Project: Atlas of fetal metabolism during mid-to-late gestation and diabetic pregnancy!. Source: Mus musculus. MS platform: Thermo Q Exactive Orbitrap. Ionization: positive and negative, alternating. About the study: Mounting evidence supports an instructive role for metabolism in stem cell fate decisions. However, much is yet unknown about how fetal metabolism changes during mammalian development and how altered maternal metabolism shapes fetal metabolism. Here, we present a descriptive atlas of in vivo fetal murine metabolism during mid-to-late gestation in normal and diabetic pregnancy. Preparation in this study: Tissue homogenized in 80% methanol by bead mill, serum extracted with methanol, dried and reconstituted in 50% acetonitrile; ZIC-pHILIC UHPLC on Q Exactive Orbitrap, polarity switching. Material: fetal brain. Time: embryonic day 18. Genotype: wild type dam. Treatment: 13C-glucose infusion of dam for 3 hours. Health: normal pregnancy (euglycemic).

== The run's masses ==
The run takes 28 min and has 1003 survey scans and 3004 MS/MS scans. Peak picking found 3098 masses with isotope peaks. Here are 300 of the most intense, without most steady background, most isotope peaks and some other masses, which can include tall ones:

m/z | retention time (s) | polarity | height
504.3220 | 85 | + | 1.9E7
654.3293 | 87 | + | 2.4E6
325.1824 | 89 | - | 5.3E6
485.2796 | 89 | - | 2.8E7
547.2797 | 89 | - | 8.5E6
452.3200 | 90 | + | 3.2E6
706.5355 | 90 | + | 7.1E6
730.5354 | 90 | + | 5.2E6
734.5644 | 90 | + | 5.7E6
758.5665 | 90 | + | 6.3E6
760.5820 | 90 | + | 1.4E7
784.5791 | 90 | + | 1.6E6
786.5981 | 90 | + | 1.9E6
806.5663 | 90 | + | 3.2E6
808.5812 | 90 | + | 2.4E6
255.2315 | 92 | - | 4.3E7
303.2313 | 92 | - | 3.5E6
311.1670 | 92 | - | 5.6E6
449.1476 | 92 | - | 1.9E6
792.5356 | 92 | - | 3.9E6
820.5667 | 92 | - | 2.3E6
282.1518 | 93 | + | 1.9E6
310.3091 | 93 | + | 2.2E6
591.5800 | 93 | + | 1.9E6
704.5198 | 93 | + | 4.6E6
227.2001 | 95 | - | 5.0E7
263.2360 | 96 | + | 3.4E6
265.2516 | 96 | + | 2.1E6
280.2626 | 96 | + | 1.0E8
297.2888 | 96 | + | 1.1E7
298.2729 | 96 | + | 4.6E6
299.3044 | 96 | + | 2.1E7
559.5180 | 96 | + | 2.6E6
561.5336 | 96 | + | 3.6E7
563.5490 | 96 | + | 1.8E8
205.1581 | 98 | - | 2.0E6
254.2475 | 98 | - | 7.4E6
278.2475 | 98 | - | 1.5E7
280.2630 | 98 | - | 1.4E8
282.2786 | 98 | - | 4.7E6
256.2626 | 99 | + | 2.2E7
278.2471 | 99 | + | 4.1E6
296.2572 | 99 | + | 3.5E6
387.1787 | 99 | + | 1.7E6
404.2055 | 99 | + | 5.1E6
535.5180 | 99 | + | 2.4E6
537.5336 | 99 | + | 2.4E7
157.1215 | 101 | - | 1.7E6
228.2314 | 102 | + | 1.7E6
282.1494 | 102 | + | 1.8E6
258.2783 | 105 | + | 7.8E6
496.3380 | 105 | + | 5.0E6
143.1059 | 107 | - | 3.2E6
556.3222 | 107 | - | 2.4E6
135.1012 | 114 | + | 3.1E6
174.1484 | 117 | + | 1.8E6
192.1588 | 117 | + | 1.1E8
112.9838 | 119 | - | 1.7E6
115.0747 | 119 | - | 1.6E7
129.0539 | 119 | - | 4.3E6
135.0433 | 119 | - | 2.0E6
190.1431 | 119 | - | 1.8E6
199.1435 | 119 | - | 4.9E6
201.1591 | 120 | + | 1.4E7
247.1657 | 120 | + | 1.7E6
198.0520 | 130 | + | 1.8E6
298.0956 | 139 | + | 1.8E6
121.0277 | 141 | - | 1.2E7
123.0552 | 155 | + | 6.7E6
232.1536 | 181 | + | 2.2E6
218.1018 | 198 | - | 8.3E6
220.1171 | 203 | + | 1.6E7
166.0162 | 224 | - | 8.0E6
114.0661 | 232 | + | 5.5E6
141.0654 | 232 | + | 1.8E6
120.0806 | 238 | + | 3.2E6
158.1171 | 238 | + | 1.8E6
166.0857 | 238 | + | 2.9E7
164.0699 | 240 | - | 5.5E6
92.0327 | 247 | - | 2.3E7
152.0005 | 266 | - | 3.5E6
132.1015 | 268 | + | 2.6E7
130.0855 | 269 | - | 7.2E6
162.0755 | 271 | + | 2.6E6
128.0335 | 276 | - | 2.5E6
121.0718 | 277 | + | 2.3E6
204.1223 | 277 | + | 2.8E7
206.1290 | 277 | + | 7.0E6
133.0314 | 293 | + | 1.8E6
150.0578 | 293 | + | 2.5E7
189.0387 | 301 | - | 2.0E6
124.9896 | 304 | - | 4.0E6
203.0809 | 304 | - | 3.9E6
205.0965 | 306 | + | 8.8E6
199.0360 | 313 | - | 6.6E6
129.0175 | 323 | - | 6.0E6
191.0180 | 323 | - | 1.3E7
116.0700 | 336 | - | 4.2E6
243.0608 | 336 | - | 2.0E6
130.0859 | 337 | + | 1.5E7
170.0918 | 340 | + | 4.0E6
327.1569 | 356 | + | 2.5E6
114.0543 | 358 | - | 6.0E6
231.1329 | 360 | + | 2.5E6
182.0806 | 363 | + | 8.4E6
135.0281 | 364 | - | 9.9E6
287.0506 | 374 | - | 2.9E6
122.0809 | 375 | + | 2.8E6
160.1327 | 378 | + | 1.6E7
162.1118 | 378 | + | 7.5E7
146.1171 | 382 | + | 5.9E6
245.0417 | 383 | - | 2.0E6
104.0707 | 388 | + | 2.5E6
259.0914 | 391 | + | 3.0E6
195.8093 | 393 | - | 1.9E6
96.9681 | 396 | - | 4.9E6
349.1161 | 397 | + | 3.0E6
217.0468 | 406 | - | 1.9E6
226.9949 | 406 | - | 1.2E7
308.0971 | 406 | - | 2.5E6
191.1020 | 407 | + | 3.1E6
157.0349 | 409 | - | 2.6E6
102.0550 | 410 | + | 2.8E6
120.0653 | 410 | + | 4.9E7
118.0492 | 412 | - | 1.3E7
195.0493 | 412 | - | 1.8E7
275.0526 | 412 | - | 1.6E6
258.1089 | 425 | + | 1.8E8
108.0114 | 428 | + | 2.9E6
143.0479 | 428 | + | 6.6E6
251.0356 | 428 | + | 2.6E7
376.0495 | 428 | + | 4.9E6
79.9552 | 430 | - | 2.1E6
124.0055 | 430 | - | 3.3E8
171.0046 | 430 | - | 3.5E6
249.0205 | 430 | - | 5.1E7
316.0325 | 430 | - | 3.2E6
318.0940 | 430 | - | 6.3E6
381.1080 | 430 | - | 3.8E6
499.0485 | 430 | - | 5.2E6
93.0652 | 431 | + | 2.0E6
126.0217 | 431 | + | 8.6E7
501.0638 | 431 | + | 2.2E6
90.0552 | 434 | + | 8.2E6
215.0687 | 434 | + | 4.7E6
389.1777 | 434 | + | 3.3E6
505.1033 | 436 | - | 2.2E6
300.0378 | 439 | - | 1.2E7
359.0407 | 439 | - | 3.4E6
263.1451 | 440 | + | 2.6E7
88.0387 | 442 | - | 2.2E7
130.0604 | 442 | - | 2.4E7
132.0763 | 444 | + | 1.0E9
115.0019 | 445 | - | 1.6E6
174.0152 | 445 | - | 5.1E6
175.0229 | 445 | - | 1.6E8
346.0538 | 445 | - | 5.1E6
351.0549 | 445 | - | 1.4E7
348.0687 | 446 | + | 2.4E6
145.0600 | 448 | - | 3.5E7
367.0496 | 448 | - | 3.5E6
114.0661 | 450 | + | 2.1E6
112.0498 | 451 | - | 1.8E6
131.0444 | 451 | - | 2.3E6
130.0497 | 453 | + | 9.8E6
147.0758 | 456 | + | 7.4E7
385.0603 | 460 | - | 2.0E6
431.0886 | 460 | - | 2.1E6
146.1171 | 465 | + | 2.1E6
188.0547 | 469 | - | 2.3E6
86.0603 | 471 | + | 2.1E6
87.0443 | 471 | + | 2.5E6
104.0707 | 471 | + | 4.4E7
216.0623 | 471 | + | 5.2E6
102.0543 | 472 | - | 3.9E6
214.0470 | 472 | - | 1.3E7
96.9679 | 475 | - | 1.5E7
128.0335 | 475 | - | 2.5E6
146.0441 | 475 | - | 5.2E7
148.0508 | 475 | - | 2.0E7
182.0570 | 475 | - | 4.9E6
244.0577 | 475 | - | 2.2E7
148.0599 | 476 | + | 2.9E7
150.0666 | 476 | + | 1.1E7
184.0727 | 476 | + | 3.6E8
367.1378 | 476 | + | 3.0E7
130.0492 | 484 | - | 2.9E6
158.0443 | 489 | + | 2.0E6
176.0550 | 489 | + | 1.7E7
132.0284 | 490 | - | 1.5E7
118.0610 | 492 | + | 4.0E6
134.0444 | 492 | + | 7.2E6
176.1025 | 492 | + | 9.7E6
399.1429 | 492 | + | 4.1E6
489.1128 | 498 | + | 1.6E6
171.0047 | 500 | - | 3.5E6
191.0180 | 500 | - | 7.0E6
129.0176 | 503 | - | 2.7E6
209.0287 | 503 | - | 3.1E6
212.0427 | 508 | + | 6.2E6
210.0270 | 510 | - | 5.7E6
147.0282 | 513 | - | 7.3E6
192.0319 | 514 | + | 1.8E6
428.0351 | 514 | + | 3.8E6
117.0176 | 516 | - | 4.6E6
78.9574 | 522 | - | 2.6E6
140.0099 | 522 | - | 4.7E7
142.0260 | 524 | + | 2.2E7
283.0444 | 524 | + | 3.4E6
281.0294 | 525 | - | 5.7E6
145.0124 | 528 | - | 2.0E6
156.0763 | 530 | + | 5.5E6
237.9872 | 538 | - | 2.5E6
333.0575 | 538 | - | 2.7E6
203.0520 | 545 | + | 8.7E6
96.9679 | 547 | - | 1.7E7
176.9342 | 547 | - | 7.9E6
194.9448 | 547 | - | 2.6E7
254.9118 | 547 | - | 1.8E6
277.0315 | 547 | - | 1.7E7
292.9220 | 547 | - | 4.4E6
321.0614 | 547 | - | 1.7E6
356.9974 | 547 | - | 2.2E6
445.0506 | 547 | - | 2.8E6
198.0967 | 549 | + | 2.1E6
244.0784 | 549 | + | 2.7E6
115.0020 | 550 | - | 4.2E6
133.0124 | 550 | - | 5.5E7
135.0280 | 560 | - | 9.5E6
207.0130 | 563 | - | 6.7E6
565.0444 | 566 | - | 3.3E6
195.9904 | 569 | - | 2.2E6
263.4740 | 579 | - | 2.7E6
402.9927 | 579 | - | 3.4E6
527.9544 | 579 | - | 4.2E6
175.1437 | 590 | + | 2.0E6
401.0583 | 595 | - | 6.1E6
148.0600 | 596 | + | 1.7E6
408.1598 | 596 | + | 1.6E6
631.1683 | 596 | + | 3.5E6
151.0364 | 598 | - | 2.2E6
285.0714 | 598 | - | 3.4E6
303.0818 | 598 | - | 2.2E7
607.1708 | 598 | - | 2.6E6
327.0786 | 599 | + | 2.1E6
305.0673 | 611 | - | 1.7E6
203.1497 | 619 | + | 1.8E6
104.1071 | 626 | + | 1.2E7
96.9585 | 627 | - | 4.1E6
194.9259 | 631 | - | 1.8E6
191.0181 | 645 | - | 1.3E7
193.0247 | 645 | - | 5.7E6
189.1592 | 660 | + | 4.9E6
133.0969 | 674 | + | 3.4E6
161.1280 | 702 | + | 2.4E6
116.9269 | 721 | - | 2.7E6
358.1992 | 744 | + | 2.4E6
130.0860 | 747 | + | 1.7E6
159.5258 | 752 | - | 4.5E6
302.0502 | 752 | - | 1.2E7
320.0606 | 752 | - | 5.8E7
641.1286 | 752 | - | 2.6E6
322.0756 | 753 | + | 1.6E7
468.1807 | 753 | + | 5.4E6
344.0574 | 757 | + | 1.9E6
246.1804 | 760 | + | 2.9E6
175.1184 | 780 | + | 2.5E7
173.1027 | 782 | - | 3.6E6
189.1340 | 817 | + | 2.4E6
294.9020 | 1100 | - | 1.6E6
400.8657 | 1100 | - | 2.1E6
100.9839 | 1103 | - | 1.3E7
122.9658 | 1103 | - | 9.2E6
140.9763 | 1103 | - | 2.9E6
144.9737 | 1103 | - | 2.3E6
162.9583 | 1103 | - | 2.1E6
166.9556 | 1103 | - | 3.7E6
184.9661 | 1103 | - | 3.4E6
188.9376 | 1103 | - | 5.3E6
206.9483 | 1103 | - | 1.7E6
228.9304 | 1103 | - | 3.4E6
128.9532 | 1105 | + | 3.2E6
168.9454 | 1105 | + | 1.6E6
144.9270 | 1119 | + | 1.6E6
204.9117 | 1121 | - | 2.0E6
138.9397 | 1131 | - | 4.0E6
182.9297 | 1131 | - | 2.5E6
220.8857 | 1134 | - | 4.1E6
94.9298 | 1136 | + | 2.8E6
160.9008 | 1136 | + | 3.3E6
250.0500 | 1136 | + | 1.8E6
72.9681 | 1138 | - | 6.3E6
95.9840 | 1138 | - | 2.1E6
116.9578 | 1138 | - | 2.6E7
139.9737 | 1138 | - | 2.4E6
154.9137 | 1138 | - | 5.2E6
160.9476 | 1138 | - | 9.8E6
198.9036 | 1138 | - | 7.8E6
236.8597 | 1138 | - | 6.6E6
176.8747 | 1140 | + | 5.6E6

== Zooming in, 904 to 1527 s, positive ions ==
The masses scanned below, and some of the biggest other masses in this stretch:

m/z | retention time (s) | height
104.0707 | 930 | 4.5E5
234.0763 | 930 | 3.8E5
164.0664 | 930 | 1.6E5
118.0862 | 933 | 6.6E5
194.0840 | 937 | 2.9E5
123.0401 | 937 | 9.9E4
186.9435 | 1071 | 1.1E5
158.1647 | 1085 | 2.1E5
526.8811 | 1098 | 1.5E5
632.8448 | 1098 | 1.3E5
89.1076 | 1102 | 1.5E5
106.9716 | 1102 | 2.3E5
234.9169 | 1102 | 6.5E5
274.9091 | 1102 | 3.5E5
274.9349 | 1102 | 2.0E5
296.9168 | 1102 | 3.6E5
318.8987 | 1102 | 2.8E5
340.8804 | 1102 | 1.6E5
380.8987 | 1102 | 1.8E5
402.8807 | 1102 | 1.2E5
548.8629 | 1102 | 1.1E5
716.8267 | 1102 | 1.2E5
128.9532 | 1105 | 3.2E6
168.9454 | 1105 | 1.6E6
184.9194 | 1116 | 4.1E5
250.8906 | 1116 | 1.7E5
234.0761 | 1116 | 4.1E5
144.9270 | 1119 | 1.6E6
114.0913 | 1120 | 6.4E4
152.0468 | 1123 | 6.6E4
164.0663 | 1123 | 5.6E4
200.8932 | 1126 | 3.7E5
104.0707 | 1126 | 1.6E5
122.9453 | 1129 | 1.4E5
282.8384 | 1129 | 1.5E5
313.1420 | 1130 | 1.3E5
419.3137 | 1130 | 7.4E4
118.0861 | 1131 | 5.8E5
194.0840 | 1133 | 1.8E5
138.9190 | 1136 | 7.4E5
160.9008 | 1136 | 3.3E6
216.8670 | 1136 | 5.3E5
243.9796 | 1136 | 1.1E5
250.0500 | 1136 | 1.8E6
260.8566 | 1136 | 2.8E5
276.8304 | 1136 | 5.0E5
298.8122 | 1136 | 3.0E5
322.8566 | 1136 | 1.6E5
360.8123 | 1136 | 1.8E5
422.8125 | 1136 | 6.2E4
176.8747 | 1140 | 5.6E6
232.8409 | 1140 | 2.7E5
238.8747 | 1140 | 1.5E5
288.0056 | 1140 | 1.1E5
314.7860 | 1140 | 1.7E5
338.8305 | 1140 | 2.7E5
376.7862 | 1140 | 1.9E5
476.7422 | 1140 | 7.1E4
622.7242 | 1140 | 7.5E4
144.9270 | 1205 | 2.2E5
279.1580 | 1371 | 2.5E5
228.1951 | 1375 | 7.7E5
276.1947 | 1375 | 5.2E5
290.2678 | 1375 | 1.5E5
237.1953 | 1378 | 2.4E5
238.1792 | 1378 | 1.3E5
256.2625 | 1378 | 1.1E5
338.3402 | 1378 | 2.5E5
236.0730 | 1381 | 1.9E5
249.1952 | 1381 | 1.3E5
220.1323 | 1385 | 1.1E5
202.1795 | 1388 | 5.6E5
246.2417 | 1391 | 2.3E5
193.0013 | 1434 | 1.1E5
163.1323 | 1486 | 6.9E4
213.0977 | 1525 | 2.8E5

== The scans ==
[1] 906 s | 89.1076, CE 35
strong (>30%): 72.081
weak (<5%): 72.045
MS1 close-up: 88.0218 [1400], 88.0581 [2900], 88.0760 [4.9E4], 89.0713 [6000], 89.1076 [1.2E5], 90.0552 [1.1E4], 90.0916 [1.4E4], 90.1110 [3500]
[M+H]+ of C4H12N2, probably Putrescine, NCCCCN. Confidence 0.90. Likely class: Organonitrogen compounds.
Possible structures for C4H12N2 [M+H]+ (probability):
Putrescine, NCCCCN: 0.90
other: 0.10
Assigned peaks:
72.081 C4H10N+ (NH3 lost)

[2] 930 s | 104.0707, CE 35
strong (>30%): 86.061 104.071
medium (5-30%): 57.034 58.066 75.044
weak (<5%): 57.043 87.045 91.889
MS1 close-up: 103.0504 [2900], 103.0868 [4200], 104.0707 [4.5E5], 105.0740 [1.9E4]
Tentatively 3-aminoisobutanoic acid, CC(CN)C(=O)O (C4H9NO2, [M+H]+). Confidence 0.62.
Possible structures for C4H9NO2 [M+H]+ (probability):
3-aminoisobutanoic acid, CC(CN)C(=O)O: 0.62
other: 0.38
Assigned peaks:
57.034 C3H5O+ (CH5NO lost)
58.066 C3H8N+ (CH2O2 lost)
75.044 C3H7O2+ (CH3N lost)
86.061 C4H8NO+ (H2O lost)
87.045 C4H7O2+ (NH3 lost)
104.071 precursor

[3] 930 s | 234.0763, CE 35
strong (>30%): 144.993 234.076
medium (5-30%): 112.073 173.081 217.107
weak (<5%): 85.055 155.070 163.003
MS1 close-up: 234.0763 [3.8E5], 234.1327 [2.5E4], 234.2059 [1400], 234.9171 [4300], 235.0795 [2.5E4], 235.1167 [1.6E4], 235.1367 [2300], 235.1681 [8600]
Tentatively C[N+](C)(CCO)CCCS(=O)(=O)[O-] (C7H17NO4S, [M+Na]+). Confidence 0.59. Likely class: Organic sulfonic acids and derivatives.
Possible structures for C7H17NO4S [M+Na]+ (probability):
C[N+](C)(CCO)CCCS(=O)(=O)[O-]: 0.59
other: 0.41
Assigned peaks:
112.073 C4H11NNaO+
144.993 C3H6NaO3S+ (C4H11NO lost)
234.076 precursor

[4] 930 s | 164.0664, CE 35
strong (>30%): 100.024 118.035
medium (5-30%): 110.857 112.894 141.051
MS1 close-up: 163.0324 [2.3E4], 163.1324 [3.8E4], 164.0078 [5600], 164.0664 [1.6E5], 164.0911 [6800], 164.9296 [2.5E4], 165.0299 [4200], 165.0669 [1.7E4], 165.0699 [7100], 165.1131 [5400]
Probably not a sample metabolite as such: magnesium adduct ion, MgC6H10N3O+. Confidence 0.87.

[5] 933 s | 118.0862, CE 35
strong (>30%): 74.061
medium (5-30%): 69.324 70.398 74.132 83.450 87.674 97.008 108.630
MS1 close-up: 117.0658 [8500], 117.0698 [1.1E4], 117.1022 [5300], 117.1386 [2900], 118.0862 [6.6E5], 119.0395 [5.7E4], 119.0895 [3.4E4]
Ion formula C5H12NO2+; adduct and structure open. This scan alone may not settle the call. Much of the strong signal is not assigned to this ion.

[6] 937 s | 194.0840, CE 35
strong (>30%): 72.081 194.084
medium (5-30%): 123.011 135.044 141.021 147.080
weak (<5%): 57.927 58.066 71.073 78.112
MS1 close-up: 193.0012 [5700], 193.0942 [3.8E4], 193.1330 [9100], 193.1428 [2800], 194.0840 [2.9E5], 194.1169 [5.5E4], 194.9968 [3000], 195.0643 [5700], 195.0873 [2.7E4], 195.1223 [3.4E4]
Tentative composition C7H16NO3S+. Confidence 0.77.
Assigned peaks:
58.066 C3H8N+
72.081 C4H10N+
123.011 C3H7O3S+ (C4H9N lost)
194.084 precursor

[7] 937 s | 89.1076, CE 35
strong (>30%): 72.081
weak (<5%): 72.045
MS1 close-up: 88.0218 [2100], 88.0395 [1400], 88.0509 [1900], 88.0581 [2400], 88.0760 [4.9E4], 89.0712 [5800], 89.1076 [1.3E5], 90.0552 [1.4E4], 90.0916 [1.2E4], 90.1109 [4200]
[M+H]+ of C4H12N2, probably Putrescine, NCCCCN. Confidence 0.90. Likely class: Organonitrogen compounds.
Possible structures for C4H12N2 [M+H]+ (probability):
Putrescine, NCCCCN: 0.90
other: 0.10
Assigned peaks:
72.081 C4H10N+ (NH3 lost)

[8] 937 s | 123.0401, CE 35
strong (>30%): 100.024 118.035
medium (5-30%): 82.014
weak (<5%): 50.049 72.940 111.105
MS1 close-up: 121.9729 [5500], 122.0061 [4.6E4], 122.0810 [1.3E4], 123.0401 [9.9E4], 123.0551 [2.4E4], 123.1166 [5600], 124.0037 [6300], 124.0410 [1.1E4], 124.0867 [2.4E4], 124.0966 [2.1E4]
Probably not a sample metabolite as such: magnesium adduct ion, MgC4H7N2O+. Confidence 0.89.

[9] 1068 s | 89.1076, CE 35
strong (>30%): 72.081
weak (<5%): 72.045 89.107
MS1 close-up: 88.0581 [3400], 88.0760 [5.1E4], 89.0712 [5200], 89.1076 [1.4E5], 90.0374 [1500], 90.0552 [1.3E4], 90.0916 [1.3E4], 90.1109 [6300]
Ion formula C4H13N2+; adduct and structure open. Confidence 1.00. Likely class: Organonitrogen compounds. May be an in-source fragment.
Assigned peaks:
72.081 C4H10N+ (NH3 lost)
89.107 precursor

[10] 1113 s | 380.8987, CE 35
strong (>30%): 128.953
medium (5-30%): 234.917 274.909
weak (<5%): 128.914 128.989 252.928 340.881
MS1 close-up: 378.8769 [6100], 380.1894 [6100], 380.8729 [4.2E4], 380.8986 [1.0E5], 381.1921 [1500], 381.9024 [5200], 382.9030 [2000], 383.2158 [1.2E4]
Reads as inorganic or metal-containing ion. Confidence 0.80.

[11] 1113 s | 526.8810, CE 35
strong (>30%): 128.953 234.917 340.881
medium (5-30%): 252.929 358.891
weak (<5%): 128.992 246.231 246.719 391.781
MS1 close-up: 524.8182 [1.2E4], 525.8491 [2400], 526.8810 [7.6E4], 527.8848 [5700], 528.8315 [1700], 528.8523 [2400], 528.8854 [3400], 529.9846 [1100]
Reads as inorganic or metal-containing ion. Confidence 0.80.

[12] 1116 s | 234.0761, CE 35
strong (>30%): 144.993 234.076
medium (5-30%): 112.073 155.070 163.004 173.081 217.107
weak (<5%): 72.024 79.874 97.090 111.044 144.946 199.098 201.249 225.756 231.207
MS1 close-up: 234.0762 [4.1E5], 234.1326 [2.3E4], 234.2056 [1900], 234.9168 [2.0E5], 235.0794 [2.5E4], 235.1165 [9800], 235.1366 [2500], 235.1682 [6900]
Tentatively C[N+](C)(CCO)CCCS(=O)(=O)[O-] (C7H17NO4S, [M+Na]+). Confidence 0.58. Likely class: Organic sulfonic acids and derivatives.
Possible structures for C7H17NO4S [M+Na]+ (probability):
C[N+](C)(CCO)CCCS(=O)(=O)[O-]: 0.58
other: 0.42
Assigned peaks:
112.073 C4H11NNaO+
144.993 C3H6NaO3S+ (C4H11NO lost)
163.004 C3H8NaO4S+ (C4H9N lost)
234.076 precursor

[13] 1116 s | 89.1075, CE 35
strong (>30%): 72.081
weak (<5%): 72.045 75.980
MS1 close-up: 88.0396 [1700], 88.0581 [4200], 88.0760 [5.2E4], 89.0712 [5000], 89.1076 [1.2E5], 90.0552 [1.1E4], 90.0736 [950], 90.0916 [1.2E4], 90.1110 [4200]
[M+H]+ of C4H12N2, probably Putrescine, NCCCCN. Confidence 0.83. Likely class: Organonitrogen compounds. This scan alone may not settle the call.
Possible structures for C4H12N2 [M+H]+ (probability):
Putrescine, NCCCCN: 0.83
other: 0.17
Assigned peaks:
72.081 C4H10N+ (NH3 lost)

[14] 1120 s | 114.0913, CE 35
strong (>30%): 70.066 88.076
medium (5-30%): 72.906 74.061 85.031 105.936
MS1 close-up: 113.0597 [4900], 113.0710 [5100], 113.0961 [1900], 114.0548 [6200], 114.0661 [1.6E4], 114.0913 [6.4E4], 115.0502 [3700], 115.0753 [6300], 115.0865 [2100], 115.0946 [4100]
Ion C6H12NO+, likely [M+H]+ of C6H11NO; structure open. Confidence 0.70.
Possible structures for C6H11NO [M+H]+ (probability):
2,4,5-trimethyl-2,5-dihydro-1,3-oxazole, CC1=NC(C)OC1C: 0.15
other: 0.85
Assigned peaks:
70.066 C4H8N+ (C2H4O lost)
74.061 C3H8NO+ (C3H4 lost)
88.076 C4H10NO+ (C2H2 lost)

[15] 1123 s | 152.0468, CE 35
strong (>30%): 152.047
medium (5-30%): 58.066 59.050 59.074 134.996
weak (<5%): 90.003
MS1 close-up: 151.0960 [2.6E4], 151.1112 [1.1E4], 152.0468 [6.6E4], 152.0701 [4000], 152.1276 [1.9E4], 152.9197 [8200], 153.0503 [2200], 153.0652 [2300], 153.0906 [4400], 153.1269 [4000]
Tentative composition C6H11KNO+. This ion alone may not settle the call. Confidence 0.82.
Assigned peaks:
58.066 C3H8N+ (C3H3KO lost)
59.050 C3H7O+ (C3H4KN lost)
152.047 precursor

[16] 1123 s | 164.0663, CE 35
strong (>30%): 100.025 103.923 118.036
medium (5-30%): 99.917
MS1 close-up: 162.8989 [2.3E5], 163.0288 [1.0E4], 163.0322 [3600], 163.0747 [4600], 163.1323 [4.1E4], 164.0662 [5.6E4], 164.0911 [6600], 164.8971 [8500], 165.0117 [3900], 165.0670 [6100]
Probably not a sample metabolite as such: magnesium adduct ion, MgC6H10N3O+. This scan alone may not settle the call. Confidence 0.85.

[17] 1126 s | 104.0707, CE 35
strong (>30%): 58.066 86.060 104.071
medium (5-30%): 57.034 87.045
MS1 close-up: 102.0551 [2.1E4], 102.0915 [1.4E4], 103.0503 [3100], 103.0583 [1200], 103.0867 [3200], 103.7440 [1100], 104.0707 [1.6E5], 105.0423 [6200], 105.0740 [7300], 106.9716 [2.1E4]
Tentatively 3-aminoisobutanoic acid, CC(CN)C(=O)O (C4H9NO2, [M+H]+). Confidence 0.62.
Possible structures for C4H9NO2 [M+H]+ (probability):
3-aminoisobutanoic acid, CC(CN)C(=O)O: 0.62
other: 0.38
Assigned peaks:
57.034 C3H5O+ (CH5NO lost)
58.066 C3H8N+ (CH2O2 lost)
86.060 C4H8NO+ (H2O lost)
87.045 C4H7O2+ (NH3 lost)
104.071 precursor

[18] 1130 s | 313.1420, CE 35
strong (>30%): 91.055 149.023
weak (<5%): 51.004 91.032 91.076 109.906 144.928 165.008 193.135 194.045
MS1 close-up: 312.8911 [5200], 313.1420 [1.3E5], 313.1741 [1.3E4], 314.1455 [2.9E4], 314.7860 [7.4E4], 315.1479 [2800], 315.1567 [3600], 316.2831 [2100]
Likely Benzyl butyl phthalate, CCCCOC(=O)c1ccccc1C(=O)OCc1ccccc1 or a close isomer (C19H20O4, [M+H]+). Confidence 0.86. Likely class: Benzene and substituted derivatives.
Assigned peaks:
91.055 C7H7+
149.023 C8H5O3+

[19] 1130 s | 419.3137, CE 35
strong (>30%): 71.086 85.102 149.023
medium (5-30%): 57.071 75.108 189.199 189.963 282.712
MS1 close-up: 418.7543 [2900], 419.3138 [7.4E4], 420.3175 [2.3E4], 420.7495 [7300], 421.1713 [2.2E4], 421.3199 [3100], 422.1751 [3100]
Ion C26H43O4+, likely [M+H]+ of C26H42O4; structure open. Confidence 0.97. Likely class: Benzene and substituted derivatives.
Assigned peaks:
57.071 C4H9+
71.086 C5H11+
85.102 C6H13+
149.023 C8H5O3+

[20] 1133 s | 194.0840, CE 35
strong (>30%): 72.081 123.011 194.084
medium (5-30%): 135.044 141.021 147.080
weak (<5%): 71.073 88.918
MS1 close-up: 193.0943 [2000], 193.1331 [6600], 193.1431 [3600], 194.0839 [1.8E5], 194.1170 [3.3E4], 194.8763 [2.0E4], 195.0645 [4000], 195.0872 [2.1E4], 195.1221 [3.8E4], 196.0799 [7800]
Tentative composition C7H16NO3S+. Confidence 0.77.
Assigned peaks:
72.081 C4H10N+
123.011 C3H7O3S+ (C4H9N lost)
194.084 precursor

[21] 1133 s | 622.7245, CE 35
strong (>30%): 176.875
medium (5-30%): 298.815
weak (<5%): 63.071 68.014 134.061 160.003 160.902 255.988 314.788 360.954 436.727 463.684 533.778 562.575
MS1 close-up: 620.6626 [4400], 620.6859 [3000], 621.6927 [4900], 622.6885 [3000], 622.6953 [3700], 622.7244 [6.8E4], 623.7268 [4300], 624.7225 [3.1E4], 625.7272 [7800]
Reads as inorganic or metal-containing ion. Confidence 0.80.

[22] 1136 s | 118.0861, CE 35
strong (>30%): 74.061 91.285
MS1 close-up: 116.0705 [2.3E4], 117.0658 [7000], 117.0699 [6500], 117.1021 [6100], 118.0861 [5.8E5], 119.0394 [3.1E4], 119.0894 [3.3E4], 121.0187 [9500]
Ion formula C5H12NO2+; adduct and structure open. This scan alone may not settle the call. Confidence 0.96.
Assigned peaks:
74.061 C3H8NO+ (C2H4O lost)

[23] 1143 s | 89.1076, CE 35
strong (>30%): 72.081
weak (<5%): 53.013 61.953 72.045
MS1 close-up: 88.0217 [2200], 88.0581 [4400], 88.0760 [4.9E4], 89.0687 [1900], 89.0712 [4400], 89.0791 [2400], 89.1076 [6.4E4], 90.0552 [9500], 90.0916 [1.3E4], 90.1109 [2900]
Ion formula C4H13N2+; adduct and structure open. Confidence 1.00. Likely class: Organonitrogen compounds.
Possible structures for C4H12N2 [M+H]+ (probability):
Putrescine, NCCCCN: 0.14
1,1-Dimethylethylenediamine, CN(C)CCN: 0.05
N-Ethylethylenediamine, CCNCCN: 0.03
other: 0.78
Assigned peaks:
72.081 C4H10N+ (NH3 lost)

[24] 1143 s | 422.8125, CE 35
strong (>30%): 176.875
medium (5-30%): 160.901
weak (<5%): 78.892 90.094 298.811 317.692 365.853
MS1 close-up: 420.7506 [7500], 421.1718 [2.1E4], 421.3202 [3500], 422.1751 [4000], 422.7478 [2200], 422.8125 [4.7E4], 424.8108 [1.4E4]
Reads as inorganic or metal-containing ion. Confidence 0.80.

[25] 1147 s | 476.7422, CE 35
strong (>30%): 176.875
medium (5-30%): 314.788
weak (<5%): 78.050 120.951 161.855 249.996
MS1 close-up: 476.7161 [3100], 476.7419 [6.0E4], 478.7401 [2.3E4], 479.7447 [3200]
Reads as inorganic or metal-containing ion. Confidence 0.65.

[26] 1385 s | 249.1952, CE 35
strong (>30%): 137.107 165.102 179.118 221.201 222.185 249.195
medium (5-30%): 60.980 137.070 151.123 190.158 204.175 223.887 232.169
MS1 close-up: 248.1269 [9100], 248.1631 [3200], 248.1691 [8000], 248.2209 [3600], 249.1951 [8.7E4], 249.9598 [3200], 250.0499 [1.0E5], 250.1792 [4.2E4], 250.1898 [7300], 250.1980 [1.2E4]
Ion formula C15H25N2O+; adduct and structure open. Confidence 0.92.
Assigned peaks:
137.070 C7H9N2O+
137.107 C8H13N2+
151.123 C9H15N2+ (C6H10O lost)
165.102 C9H13N2O+ (C6H12 lost)
179.118 C10H15N2O+ (C5H10 lost)
190.158 C13H20N+ (C2H5NO lost)
204.175 C14H22N+ (CH3NO lost)
221.201 C14H25N2+ (CO lost)
222.185 C14H24NO+ (HCN lost)
232.169 C15H22NO+ (NH3 lost)
249.195 precursor

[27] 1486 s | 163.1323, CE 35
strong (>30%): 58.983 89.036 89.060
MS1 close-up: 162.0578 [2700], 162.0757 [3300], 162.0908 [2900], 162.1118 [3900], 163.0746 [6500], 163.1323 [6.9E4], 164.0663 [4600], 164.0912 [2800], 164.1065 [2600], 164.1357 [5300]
Ion C8H19O3+, likely [M+H]+ of C8H18O3; structure open.

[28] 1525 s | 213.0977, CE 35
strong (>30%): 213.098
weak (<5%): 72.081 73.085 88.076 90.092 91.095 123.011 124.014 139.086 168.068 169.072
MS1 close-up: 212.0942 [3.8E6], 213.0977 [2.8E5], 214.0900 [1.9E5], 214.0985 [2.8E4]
Ion formula C7H18NO4S+; adduct and structure open. Confidence 0.98. Likely class: Organic sulfonic acids and derivatives. What was isolated is the M+1 isotope of that ion.

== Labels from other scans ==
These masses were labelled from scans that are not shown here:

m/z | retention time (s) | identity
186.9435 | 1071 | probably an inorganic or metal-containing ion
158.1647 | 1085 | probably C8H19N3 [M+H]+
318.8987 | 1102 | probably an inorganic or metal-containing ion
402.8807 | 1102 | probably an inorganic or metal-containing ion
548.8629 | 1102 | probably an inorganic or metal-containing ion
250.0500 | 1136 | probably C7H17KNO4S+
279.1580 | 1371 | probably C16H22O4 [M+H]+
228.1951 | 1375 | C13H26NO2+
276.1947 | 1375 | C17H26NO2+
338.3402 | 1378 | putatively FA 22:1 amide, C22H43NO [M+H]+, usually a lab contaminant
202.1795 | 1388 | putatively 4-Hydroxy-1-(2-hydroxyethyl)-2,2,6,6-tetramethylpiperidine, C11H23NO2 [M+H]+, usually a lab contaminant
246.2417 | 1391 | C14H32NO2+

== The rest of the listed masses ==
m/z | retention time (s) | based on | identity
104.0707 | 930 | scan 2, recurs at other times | tentatively 3-aminoisobutanoic acid, C4H9NO2 [M+H]+ (perhaps background, or a peak's tail)
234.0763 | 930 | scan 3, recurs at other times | tentatively C[N+](C)(CCO)CCCS(=O)(=O)[O-], C7H17NO4S [M+Na]+, usually a lab contaminant (perhaps background, or a peak's tail)
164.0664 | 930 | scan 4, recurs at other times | probably a magnesium adduct ion (perhaps background, or a peak's tail)
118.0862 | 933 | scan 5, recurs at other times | probably C5H12NO2+ (the spectrum may be mixed) (perhaps background, or a peak's tail)
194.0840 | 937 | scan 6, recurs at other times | tentatively C7H16NO3S+ (perhaps background, or a peak's tail)
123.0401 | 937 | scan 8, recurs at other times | probably a magnesium adduct ion (perhaps background, or a peak's tail)
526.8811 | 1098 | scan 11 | probably an inorganic or metal-containing ion
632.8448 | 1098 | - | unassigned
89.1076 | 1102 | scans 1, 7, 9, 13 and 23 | likely Putrescine, C4H12N2 [M+H]+
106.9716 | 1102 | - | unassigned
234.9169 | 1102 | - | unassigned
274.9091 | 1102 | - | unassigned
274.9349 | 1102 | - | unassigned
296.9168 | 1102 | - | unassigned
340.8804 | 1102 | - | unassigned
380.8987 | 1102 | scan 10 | probably an inorganic or metal-containing ion
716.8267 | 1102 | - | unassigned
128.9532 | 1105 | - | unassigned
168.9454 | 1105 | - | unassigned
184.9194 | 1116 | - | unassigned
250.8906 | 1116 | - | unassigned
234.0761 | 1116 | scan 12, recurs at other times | tentatively C[N+](C)(CCO)CCCS(=O)(=O)[O-], C7H17NO4S [M+Na]+, usually a lab contaminant (perhaps background, or a peak's tail)
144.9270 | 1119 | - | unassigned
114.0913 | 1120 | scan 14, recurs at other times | probably C6H11NO [M+H]+ (perhaps background, or a peak's tail)
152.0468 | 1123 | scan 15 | tentatively C6H11KNO+
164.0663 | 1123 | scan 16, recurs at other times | probably a magnesium adduct ion (perhaps background, or a peak's tail)
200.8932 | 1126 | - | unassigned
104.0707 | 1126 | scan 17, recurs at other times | tentatively 3-aminoisobutanoic acid, C4H9NO2 [M+H]+ (perhaps background, or a peak's tail)
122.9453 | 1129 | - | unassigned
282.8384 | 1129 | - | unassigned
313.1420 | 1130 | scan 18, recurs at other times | likely Benzyl butyl phthalate or an isomer, C19H20O4 [M+H]+, usually a lab contaminant (perhaps background, or a peak's tail)
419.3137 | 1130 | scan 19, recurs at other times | probably C26H42O4 [M+H]+ (perhaps background, or a peak's tail)
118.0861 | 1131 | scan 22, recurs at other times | probably C5H12NO2+ (perhaps background, or a peak's tail)
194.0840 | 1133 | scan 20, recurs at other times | tentatively C7H16NO3S+ (perhaps background, or a peak's tail)
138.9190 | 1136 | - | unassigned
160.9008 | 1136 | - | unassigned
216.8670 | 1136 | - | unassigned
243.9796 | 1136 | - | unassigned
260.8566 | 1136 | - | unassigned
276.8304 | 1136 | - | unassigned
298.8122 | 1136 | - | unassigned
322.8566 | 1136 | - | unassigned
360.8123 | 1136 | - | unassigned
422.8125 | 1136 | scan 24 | probably an inorganic or metal-containing ion
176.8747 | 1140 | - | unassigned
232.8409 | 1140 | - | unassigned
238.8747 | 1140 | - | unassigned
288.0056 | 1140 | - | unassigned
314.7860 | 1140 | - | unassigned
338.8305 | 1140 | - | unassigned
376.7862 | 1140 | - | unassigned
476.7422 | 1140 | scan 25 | probably an inorganic or metal-containing ion
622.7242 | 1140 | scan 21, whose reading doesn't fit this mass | unassigned
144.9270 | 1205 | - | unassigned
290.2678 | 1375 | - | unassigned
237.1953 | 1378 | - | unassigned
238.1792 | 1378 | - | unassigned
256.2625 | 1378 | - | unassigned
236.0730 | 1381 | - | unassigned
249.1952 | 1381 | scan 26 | C15H25N2O+
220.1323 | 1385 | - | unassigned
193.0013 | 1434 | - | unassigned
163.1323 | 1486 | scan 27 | probably C8H18O3 [M+H]+
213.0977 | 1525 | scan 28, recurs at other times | perhaps an isotope peak of C7H18NO4S+ (perhaps background, or a peak's tail)